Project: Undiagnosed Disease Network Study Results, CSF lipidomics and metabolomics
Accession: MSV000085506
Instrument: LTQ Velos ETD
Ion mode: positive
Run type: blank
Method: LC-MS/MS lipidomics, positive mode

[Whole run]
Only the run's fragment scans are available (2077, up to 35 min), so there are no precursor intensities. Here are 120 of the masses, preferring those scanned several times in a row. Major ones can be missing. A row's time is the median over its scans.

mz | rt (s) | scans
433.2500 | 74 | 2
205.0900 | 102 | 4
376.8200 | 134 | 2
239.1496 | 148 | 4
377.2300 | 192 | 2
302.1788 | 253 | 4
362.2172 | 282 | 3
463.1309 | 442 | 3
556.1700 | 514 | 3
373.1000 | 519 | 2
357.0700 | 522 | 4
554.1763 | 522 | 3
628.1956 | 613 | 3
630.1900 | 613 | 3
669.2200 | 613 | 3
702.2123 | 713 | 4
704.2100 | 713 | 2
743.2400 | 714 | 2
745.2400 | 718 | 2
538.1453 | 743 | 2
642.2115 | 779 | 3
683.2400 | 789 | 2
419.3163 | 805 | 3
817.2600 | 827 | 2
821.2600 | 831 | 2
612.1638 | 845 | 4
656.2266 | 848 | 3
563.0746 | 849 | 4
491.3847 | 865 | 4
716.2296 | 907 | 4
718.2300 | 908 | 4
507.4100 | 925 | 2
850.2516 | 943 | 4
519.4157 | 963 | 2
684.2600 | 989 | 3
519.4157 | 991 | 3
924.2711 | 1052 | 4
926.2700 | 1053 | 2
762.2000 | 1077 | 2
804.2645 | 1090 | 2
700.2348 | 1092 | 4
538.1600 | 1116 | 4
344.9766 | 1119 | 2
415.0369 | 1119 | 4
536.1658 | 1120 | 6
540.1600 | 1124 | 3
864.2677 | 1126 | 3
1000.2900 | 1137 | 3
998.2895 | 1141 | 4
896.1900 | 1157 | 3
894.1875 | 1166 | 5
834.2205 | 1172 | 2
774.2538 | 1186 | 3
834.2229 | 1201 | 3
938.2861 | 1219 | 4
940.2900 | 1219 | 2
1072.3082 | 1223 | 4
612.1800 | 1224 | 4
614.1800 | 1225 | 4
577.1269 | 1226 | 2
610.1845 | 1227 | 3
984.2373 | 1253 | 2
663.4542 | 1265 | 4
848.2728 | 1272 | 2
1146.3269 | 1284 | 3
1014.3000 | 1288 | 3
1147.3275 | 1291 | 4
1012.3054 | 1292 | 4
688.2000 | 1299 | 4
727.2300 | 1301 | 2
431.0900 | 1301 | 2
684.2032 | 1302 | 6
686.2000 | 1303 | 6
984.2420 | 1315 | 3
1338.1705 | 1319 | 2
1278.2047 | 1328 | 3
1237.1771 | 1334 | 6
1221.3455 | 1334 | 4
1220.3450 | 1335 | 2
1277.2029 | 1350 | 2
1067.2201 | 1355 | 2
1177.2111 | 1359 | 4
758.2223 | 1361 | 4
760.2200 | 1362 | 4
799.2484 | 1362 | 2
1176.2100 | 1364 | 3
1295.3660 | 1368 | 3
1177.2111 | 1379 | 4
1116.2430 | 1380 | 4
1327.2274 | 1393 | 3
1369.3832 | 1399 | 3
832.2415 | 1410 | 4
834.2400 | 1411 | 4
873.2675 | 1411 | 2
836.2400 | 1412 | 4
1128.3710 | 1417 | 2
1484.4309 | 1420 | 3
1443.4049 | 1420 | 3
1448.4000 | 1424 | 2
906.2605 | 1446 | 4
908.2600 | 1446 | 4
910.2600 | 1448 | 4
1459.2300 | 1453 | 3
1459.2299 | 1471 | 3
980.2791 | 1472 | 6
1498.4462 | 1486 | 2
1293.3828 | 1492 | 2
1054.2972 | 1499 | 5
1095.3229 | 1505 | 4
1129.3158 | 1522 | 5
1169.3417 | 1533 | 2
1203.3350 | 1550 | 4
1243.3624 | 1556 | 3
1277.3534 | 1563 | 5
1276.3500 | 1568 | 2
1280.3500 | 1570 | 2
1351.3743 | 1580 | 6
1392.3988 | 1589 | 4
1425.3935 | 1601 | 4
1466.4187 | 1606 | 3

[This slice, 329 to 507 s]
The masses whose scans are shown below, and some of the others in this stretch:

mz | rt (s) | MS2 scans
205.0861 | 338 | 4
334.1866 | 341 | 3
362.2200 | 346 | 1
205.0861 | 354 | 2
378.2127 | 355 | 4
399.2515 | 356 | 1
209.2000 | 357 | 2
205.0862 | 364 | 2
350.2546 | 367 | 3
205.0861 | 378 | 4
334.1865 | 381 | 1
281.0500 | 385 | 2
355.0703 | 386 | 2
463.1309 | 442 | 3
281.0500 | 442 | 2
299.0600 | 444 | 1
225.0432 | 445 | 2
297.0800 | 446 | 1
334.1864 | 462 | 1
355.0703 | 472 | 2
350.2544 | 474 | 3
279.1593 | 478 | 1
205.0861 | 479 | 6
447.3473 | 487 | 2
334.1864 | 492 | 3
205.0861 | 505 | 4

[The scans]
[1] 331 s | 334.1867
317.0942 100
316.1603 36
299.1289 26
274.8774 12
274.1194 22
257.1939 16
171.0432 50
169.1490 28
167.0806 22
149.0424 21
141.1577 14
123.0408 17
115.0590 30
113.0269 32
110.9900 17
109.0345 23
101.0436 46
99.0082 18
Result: By mass alone: 99.0082 C4H3O3+. No confident formula. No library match.

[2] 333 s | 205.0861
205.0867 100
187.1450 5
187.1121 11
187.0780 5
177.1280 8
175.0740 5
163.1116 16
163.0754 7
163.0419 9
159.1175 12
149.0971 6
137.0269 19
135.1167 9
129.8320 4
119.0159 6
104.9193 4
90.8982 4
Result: Best ion formula, uncertain: C12H13O3+. This scan alone may not settle the call.

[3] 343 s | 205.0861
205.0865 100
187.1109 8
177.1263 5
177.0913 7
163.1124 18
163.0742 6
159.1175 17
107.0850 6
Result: Best ion formula, uncertain: C12H13O3+. This scan alone may not settle the call.

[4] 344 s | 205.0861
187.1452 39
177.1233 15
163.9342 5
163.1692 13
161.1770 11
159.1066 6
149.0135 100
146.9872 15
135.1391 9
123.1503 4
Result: Best ion formula, uncertain: C12H13O3+. Possibly formed in the source. Some main peaks are unassigned, so the spectrum may be mixed.

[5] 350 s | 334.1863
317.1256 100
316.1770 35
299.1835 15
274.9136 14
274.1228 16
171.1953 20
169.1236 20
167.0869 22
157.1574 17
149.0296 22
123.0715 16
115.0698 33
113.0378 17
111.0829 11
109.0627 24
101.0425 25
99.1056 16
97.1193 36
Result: Mass differences fit H2O to 316.1770. By mass alone: 169.1236 C10H17O2+. No confident formula. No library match.

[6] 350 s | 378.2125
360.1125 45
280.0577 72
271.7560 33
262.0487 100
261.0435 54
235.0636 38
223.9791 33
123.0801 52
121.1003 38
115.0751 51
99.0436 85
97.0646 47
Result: Best ion formula, uncertain: C17H32NO8+. The call may need more than this one scan.

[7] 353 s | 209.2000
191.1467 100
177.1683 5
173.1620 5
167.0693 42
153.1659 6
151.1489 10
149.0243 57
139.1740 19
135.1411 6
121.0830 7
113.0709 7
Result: No confident formula. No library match.

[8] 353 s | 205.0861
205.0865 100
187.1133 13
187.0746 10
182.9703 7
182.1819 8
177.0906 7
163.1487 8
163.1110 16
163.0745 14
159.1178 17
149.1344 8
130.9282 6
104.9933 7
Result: Best ion formula, uncertain: C12H13O3+. This scan alone may not settle the call.

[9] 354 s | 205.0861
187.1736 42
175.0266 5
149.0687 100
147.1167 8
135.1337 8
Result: Best ion formula, uncertain: C12H13O3+. This scan alone may not settle the call. Some main peaks are unassigned, so the spectrum may be mixed.

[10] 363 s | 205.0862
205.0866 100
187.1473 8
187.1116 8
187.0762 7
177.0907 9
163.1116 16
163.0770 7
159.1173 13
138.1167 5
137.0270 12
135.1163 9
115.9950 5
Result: Best ion formula, uncertain: C12H13O3+.

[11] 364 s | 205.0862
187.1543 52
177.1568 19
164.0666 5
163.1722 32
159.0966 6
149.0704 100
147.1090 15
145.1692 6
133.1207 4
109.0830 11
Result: Best ion formula, uncertain: C12H13O3+. This scan alone may not settle the call. Some main peaks are unassigned, so the spectrum may be mixed.

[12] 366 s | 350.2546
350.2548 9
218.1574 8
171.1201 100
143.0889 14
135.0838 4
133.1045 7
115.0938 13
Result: Candidate ion formulas, none certain: C18H40NOS2+ 0.13. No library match.

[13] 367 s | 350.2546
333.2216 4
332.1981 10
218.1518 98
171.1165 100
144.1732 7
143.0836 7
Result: Candidate ion formulas, none certain: C17H36NO6+ 0.44. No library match.

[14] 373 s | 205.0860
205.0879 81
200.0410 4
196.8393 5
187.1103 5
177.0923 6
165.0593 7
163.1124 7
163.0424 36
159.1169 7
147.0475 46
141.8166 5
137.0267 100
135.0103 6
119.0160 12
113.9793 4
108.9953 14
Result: Best ion formula, uncertain: C12H13O3+.

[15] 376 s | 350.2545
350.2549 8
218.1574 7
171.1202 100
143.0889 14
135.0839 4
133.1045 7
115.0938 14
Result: Candidate ion formulas, none certain: C18H40NOS2+ 0.13. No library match.

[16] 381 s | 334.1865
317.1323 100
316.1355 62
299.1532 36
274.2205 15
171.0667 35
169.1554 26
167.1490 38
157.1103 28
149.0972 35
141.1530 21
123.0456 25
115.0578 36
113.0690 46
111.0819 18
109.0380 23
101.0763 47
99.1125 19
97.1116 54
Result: By mass alone: 149.0972 C10H13O+, 123.0456 C7H7O2+, 111.0819 C7H11O+. No confident formula. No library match.

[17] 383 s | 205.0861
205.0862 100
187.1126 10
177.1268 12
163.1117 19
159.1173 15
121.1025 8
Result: Best ion formula, uncertain: C12H13O3+. This scan alone may not settle the call.

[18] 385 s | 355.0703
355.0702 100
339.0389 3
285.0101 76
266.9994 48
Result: Likely siloxane background ion.

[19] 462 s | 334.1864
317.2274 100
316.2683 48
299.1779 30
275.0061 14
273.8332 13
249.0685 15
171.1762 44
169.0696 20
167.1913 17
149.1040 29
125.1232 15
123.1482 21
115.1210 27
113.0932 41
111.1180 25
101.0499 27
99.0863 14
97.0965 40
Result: By mass alone: 111.1180 C8H15+. No confident formula. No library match.

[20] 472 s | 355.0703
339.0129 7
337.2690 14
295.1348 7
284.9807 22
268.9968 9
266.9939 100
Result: Likely siloxane background ion. This scan alone may not settle the call.

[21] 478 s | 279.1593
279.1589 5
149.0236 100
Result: C16H23O4+; most likely C16H22O4 as [M+H]+. No structure assigned.
Peak formulas, by exact mass:
149.0236: C8H5O3+
279.1589: C16H23O4+ (precursor)
Structure candidates for C16H22O4 [M+H]+, most likely first:
0.25 Octyl hydrogen phthalate, CCCCCCCCOC(=O)c1ccccc1C(=O)O
0.06 Diisobutyl phthalate, CC(C)COC(=O)c1ccccc1C(=O)OCC(C)C
0.05 Dibutyl phthalate, CCCCOC(=O)c1ccccc1C(=O)OCCCC
0.64 something else

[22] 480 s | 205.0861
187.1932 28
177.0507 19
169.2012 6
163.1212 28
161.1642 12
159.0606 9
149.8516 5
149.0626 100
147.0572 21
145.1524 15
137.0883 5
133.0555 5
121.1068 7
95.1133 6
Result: Best ion formula, uncertain: C12H13O3+. This scan alone may not settle the call. Some main peaks are unassigned, so the spectrum may be mixed.

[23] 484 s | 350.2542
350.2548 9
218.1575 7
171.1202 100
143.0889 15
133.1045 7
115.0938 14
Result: Candidate ion formulas, none certain: C21H36NOS+ 0.25. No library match.

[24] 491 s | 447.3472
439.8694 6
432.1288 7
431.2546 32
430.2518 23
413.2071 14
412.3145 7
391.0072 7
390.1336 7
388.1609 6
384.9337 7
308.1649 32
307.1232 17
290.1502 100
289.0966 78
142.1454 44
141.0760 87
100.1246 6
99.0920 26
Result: By mass alone: 141.0760 C5H9N4O+, 99.0920 C5H11N2+. No confident formula. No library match.

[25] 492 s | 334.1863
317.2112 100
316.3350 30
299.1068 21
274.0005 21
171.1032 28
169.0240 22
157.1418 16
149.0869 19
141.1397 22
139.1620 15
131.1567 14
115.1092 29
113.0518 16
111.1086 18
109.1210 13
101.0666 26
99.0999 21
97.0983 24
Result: By mass alone: 141.1397 C8H17N2+. No confident formula. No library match.

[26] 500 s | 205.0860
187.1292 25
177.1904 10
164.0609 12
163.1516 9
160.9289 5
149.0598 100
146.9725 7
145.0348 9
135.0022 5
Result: Best ion formula, uncertain: C12H13O3+.
Peak formulas, by exact mass:
149.0598: C9H9O2+ loss of C3H4O

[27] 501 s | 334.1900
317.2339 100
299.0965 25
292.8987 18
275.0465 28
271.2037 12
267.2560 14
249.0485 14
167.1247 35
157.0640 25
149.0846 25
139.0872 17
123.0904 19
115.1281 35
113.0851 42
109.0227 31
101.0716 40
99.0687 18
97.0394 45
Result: By mass alone: 101.0716 C4H9N2O+, 97.0394 C4H5N2O+. No confident formula. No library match.

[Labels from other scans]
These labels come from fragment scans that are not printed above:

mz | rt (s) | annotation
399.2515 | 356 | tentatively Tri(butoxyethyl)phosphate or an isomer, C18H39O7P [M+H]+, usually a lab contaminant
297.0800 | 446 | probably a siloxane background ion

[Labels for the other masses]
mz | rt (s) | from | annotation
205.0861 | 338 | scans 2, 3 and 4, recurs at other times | tentatively C12H13O3+ (perhaps background, or a peak's tail)
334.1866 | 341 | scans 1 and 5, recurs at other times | unknown (perhaps background, or a peak's tail)
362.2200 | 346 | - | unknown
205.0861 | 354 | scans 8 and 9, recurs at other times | tentatively C12H13O3+ (perhaps background, or a peak's tail)
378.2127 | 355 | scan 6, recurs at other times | tentatively C17H32NO8+ (perhaps background, or a peak's tail)
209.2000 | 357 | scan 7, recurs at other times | unknown (perhaps background, or a peak's tail)
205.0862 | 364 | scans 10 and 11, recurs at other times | tentatively C12H13O3+ (perhaps background, or a peak's tail)
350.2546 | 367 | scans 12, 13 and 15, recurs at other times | unknown (perhaps background, or a peak's tail)
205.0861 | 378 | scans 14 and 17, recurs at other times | tentatively C12H13O3+ (perhaps background, or a peak's tail)
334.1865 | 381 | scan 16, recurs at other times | unknown (perhaps background, or a peak's tail)
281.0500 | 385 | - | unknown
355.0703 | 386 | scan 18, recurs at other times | probably a siloxane background ion (perhaps background, or a peak's tail)
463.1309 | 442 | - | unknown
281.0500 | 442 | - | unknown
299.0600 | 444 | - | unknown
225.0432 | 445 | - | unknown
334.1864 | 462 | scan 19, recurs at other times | unknown (perhaps background, or a peak's tail)
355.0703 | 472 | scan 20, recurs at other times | probably a siloxane background ion (perhaps background, or a peak's tail)
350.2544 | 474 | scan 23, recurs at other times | unknown (perhaps background, or a peak's tail)
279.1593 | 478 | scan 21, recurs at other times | probably C16H22O4 [M+H]+ (perhaps background, or a peak's tail)
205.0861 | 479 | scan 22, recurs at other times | tentatively C12H13O3+ (the spectrum may be mixed) (perhaps background, or a peak's tail)
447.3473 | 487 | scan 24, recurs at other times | unknown (perhaps background, or a peak's tail)
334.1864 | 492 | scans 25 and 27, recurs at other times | unknown (perhaps background, or a peak's tail)
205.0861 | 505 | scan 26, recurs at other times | tentatively C12H13O3+ (perhaps background, or a peak's tail)